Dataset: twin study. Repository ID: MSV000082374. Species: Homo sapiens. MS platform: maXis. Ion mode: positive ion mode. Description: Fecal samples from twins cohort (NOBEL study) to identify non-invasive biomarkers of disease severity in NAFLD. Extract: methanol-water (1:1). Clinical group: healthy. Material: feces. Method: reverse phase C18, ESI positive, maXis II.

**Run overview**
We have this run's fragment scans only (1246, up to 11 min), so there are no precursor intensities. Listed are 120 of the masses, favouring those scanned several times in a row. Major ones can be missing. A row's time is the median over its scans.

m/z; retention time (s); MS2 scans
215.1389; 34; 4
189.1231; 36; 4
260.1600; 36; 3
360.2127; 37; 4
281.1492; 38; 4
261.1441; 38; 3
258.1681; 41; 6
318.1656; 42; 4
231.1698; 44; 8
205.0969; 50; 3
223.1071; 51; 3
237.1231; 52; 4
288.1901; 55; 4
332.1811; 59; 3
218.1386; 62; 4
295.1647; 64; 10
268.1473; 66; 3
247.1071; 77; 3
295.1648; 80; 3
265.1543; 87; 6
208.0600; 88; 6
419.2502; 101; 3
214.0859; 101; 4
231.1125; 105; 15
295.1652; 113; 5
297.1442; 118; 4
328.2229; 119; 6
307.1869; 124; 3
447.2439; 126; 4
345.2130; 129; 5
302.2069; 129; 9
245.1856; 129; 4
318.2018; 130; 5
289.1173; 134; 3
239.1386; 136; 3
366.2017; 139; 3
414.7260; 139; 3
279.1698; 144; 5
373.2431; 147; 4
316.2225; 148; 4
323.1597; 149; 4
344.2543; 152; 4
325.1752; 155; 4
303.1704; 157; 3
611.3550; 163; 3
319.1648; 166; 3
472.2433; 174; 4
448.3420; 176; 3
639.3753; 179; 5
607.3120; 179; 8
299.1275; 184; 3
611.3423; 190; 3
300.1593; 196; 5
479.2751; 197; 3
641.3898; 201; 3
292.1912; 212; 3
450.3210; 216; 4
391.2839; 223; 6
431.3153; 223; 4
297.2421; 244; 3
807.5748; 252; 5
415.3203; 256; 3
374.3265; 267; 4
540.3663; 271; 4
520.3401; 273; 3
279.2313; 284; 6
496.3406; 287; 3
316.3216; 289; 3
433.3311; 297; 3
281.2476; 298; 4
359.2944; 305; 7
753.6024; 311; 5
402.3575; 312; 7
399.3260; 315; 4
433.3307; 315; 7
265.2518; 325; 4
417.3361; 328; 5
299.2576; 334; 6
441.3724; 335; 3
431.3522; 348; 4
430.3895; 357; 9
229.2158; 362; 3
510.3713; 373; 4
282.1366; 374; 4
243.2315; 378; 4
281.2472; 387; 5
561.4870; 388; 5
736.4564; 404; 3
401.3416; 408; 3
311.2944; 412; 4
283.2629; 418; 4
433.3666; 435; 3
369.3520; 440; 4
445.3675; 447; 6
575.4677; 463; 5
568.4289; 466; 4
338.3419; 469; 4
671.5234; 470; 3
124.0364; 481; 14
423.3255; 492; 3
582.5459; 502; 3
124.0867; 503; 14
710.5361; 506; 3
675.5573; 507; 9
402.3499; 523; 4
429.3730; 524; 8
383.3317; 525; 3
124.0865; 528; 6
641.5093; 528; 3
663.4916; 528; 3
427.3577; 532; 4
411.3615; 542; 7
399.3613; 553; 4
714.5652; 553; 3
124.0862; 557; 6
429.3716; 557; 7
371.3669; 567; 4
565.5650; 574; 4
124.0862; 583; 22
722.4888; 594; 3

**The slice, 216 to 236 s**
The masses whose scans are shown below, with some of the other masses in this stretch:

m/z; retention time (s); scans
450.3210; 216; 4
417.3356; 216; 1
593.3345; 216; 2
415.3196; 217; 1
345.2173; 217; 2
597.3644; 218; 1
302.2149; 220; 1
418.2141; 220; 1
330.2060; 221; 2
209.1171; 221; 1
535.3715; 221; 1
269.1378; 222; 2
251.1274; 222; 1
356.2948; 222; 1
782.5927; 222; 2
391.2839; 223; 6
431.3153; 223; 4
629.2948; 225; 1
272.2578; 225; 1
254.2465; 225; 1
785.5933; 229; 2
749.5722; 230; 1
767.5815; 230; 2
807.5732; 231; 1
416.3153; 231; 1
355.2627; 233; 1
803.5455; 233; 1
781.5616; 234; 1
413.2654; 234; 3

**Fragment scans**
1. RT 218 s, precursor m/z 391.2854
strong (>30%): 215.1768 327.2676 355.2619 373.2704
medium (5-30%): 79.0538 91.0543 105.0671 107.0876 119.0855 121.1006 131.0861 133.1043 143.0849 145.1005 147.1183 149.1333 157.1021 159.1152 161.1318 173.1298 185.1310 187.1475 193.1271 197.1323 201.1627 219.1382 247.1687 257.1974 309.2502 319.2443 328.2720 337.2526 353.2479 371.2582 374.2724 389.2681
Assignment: Ion formula C24H39O4+; adduct and structure open. Estimated probability 1.00. Class: Steroids and steroid derivatives.
Chance of each structure for C24H38O4 [M+H]+:
- 12-Ketolithocholic acid, CC(CCC(=O)O)C1CCC2C3CCC4CC(O)CCC4(C)C3CC(=O)C12C: 13%
- 3beta-Hydroxy-11-oxo-5beta-cholan-24-oic Acid, CC(CCC(=O)O)C1CCC2C3CCC4CC(O)CCC4(C)C3C(=O)CC12C: 7%
- none of these: 80%
Peak assignments:
- 79.0538: C6H7+
- 91.0543: C7H7+
- 119.0855: C9H11+
- 121.1006: C9H13+
- 131.0861: C10H11+
- 143.0849: C11H11+
- 145.1005: C11H13+
- 159.1152: C12H15+
- 161.1318: C12H17+
- 185.1310: C14H17+
- 187.1475: C14H19+
- 197.1323: C15H17+
- 201.1627: C15H21+
- 219.1382: C14H19O2+
- 247.1687: C16H23O2+
- 327.2676: C23H35O+ loss of CH2O2 + H2O
- 337.2526: C24H33O+ loss of 3 H2O
- 355.2619: C24H35O2+ loss of 2 H2O
- 373.2704: C24H37O3+ loss of H2O

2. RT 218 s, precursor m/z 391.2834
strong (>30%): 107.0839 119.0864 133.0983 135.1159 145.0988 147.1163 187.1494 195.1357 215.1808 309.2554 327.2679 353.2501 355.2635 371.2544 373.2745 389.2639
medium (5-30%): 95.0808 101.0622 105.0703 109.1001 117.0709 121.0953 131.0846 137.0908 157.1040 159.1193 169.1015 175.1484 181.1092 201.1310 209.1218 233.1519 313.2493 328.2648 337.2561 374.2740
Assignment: Ion formula C24H39O4+; adduct and structure open. A better scan would help confirm this.

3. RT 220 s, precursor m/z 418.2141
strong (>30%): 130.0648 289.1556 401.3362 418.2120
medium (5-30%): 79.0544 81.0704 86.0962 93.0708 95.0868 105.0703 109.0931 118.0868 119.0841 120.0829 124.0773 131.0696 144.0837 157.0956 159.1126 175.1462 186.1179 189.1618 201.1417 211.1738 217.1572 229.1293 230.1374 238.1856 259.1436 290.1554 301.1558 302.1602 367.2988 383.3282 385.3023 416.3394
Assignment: Ion formula probably C25H28N3O3+. A better scan would help confirm this. Estimated probability 0.62.
Chance of each structure for C25H27N3O3 [M+H]+:
- OC1CCC(Cc2cc(-c3ccccc3)on2)OC1CNCc1c[nH]c2ccccc12: 21%
- none of these: 79%
Peak assignments:
- 79.0544: C6H7+
- 81.0704: C6H9+
- 86.0962: C5H12N+
- 105.0703: C8H9+
- 118.0868: C5H12NO2+
- 119.0841: C9H11+
- 130.0648: C9H8N+
- 157.0956: C7H13N2O2+
- 159.1126: C7H15N2O2+
- 189.1618: C14H21+
- 217.1572: C15H21O+
- 259.1436: C15H19N2O2+
- 289.1556: C16H21N2O3+
- 418.2120: precursor

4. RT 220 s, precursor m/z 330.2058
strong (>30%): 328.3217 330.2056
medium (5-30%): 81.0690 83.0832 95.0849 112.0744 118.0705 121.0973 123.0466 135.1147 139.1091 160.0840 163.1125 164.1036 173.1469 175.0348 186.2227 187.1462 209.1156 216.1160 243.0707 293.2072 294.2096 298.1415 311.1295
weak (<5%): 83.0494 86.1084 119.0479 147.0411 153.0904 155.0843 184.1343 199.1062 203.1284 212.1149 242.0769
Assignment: Ion formula probably C20H28NO3+. Some main peaks are unassigned, so the spectrum may be mixed.

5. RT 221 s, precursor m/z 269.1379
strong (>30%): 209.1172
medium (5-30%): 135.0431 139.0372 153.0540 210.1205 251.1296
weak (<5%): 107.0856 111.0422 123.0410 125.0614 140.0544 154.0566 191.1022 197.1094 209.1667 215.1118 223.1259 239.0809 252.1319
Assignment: Ion formula probably C14H21O5+. This ion alone may not settle the call. Estimated probability 0.87.
Peak assignments:
- 135.0431: C8H7O2+
- 153.0540: C8H9O3+
- 209.1172: C12H17O3+ loss of C2H4O2

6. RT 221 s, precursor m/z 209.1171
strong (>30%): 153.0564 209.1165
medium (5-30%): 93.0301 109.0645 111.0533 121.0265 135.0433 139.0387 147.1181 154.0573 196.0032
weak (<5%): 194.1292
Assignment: Likely formula C12H16O3 ([M+H]+, ion C12H17O3+).

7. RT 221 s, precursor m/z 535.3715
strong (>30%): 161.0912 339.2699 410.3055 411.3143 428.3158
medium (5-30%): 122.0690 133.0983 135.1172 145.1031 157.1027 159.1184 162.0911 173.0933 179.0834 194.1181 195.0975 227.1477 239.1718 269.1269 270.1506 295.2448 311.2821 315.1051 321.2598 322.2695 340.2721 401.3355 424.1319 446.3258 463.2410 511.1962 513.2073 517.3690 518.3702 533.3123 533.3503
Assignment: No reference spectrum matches. No confident formula. By mass alone: 161.0912 C6H13N2O3+, 135.1172 C10H15+.

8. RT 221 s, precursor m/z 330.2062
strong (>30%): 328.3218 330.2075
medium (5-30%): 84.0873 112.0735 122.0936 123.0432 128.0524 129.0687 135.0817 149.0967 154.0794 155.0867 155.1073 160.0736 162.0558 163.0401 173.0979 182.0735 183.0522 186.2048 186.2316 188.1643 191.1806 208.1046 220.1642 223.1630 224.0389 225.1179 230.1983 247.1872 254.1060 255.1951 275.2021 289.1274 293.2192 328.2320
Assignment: Ion formula probably C20H28NO3+. Some main peaks are unassigned, so the spectrum may be mixed.

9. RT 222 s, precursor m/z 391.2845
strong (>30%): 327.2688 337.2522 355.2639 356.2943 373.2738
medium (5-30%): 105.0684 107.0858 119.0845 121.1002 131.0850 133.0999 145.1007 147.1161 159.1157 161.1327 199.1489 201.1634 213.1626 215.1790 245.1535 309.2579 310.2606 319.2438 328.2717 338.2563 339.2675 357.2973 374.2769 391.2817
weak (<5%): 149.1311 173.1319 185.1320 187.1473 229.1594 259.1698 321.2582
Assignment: Ion formula C24H39O4+; adduct and structure open. Estimated probability 1.00. Class: Steroids and steroid derivatives. Possibly formed in the source.
Peak assignments:
- 105.0684: C8H9+
- 107.0858: C8H11+
- 119.0845: C9H11+
- 121.1002: C9H13+
- 131.0850: C10H11+
- 133.0999: C10H13+
- 145.1007: C11H13+
- 147.1161: C11H15+
- 149.1311: C11H17+
- 159.1157: C12H15+
- 161.1327: C12H17+
- 173.1319: C13H17+
- 185.1320: C14H17+
- 187.1473: C14H19+
- 199.1489: C15H19+
- 201.1634: C15H21+
- 213.1626: C16H21+
- 215.1790: C16H23+
- 229.1594: C16H21O+
- 245.1535: C16H21O2+
- 259.1698: C17H23O2+
- 309.2579: C23H33+
- 327.2688: C23H35O+ loss of CH2O2 + H2O
- 337.2522: C24H33O+ loss of 3 H2O
- 355.2639: C24H35O2+ loss of 2 H2O
- 373.2738: C24H37O3+ loss of H2O
- 391.2817: precursor

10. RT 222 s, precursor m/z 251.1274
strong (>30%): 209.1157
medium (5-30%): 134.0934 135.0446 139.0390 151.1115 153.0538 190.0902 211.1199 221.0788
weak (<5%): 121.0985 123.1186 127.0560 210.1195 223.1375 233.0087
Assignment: Likely formula C14H18O4 ([M+H]+, ion C14H19O4+). Estimated probability 0.76.
Peak assignments:
- 135.0446: C8H7O2+
- 139.0390: C7H7O3+
- 151.1115: C10H15O+
- 153.0538: C8H9O3+ loss of C6H10O
- 209.1157: C12H17O3+ loss of C2H2O
- 221.0788: C12H13O4+ loss of C2H6

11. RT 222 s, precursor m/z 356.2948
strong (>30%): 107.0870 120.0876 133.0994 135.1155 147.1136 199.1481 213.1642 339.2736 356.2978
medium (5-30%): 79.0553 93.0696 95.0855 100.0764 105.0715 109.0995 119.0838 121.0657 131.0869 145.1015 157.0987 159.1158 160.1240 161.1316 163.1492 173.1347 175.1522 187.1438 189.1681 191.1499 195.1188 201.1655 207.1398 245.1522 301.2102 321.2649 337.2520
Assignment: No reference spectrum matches. No confident formula. By mass alone: 161.1316 C12H17+, 159.1158 C12H15+, 145.1015 C11H13+, 100.0764 C5H10NO+, 95.0855 C7H11+, 93.0696 C7H9+.

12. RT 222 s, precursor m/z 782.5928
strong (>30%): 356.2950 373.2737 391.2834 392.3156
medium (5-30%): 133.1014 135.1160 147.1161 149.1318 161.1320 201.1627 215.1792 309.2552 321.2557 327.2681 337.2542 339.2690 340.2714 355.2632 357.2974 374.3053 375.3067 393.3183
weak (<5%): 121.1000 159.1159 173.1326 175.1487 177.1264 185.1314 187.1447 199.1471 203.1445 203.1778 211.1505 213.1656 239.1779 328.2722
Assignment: Ion formula C48H80NO7+; adduct and structure open. Estimated probability 0.93.
Peak assignments:
- 121.1000: C9H13+
- 133.1014: C10H13+
- 135.1160: C10H15+
- 147.1161: C11H15+
- 149.1318: C11H17+
- 161.1320: C12H17+
- 173.1326: C13H17+
- 175.1487: C13H19+
- 177.1264: C12H17O+
- 199.1471: C15H19+
- 201.1627: C15H21+
- 215.1792: C16H23+
- 309.2552: C23H33+
- 321.2557: C24H33+
- 327.2681: C23H35O+
- 339.2690: C24H35O+
- 355.2632: C24H35O2+
- 356.2950: C24H38NO+
- 373.2737: C24H37O3+
- 374.3053: C24H40NO2+
- 391.2834: C24H39O4+
- 392.3156: C24H42NO3+

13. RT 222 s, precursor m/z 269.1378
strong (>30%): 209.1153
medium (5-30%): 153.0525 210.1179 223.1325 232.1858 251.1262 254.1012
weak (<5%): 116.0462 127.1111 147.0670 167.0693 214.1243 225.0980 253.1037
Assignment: Tentatively CCCCCc1oc(CCC(=O)O)c(C(=O)O)c1C (C14H20O5, [M+H]+). Estimated probability 0.60.
Chance of each structure for C14H20O5 [M+H]+:
- CCCCCc1oc(CCC(=O)O)c(C(=O)O)c1C: 60%
- none of these: 40%
Peak assignments:
- 127.1111: C8H15O+
- 167.0693: C9H11O3+
- 209.1153: C12H17O3+ loss of C2H4O2
- 223.1325: C13H19O3+ loss of CH2O2
- 251.1262: C14H19O4+ loss of H2O

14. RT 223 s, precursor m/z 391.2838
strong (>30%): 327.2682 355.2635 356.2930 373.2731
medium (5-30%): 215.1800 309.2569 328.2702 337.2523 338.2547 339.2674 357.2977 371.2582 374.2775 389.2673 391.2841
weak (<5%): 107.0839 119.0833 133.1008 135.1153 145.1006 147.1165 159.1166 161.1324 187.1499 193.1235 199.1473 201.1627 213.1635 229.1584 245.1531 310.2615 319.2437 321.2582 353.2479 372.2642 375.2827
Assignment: Ion formula C24H39O4+; adduct and structure open. Possibly formed in the source. Estimated probability 1.00.
Peak assignments:
- 133.1008: C10H13+
- 147.1165: C11H15+
- 161.1324: C12H17+
- 201.1627: C15H21+
- 215.1800: C16H23+
- 309.2569: C23H33+
- 327.2682: C23H35O+ loss of CH2O2 + H2O
- 337.2523: C24H33O+ loss of 3 H2O
- 355.2635: C24H35O2+ loss of 2 H2O
- 373.2731: C24H37O3+ loss of H2O
- 391.2841: precursor

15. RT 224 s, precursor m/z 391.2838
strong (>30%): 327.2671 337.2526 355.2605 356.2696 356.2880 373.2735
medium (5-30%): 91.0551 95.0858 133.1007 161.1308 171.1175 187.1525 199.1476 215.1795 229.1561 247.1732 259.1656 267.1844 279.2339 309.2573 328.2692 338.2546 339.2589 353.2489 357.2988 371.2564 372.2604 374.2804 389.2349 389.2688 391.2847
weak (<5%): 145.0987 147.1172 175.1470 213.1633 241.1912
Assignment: Ion formula C24H39O4+; adduct and structure open. Possibly formed in the source. Estimated probability 1.00.
Peak assignments:
- 91.0551: C7H7+
- 95.0858: C7H11+
- 133.1007: C10H13+
- 147.1172: C11H15+
- 161.1308: C12H17+
- 171.1175: C13H15+
- 175.1470: C13H19+
- 199.1476: C15H19+
- 213.1633: C16H21+
- 215.1795: C16H23+
- 309.2573: C23H33+
- 327.2671: C23H35O+ loss of CH2O2 + H2O
- 337.2526: C24H33O+ loss of 3 H2O
- 355.2605: C24H35O2+ loss of 2 H2O
- 356.2696: C24H36O2+•
- 373.2735: C24H37O3+ loss of H2O
- 374.2804: C24H38O3+•
- 391.2847: precursor

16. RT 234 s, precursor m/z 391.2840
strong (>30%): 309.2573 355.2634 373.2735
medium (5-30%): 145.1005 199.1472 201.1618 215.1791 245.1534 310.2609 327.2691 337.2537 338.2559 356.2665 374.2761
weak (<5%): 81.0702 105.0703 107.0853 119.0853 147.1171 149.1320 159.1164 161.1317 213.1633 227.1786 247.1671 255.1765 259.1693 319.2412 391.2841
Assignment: [M+H]+, C24H38O4, CC(CCC(=O)O)C1CCC2C3CCC4CC(O)CCC4(C)C3CC(=O)C12C, 12-Ketolithocholic acid [level 2].
Peak assignments:
- 145.1005: C11H13+
- 149.1320: C11H17+
- 161.1317: C12H17+
- 199.1472: C15H19+
- 201.1618: C15H21+
- 213.1633: C16H21+
- 215.1791: C16H23+
- 227.1786: C17H23+
- 245.1534: C16H21O2+
- 247.1671: C16H23O2+
- 259.1693: C17H23O2+
- 309.2573: C23H33+
- 319.2412: C24H31+
- 327.2691: C23H35O+ loss of CH2O2 + H2O
- 337.2537: C24H33O+ loss of 3 H2O
- 355.2634: C24H35O2+ loss of 2 H2O
- 373.2735: C24H37O3+ loss of H2O
- 391.2841: precursor

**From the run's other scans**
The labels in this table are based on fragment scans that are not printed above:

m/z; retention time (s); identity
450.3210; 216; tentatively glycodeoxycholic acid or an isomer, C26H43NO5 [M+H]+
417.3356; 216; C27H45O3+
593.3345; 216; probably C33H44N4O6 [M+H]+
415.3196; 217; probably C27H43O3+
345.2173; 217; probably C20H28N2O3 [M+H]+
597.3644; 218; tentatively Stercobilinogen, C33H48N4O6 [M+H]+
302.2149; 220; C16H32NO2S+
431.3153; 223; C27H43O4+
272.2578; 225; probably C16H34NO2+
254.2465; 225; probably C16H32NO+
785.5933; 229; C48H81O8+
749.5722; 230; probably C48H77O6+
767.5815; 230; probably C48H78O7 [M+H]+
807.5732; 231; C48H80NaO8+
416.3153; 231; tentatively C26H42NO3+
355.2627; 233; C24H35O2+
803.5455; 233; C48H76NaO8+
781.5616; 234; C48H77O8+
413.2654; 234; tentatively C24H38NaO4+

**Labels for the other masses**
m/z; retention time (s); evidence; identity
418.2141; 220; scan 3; tentatively C25H28N3O3+
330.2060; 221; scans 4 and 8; tentatively C20H28NO3+ (the spectrum may be mixed)
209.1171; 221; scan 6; probably C12H16O3 [M+H]+
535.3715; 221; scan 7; unknown
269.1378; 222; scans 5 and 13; tentatively CCCCCc1oc(CCC(=O)O)c(C(=O)O)c1C, C14H20O5 [M+H]+
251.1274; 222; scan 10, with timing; probably [M+H-H2O]+ of the molecule that gives 269.1378 (tentatively CCCCCc1oc(CCC(=O)O)c(C(=O)O)c1C)
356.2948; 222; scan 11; unknown
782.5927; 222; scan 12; C48H80NO7+
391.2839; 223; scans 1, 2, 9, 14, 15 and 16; putatively 12-Ketolithocholic acid, C24H38O4 [M+H]+
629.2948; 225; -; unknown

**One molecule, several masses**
- At 222 s, 2 masses probably come from one molecule, tentatively CCCCCc1oc(CCC(=O)O)c(C(=O)O)c1C (C14H20O5): 269.1378 [M+H]+ and 251.1274 [M+H-H2O]+.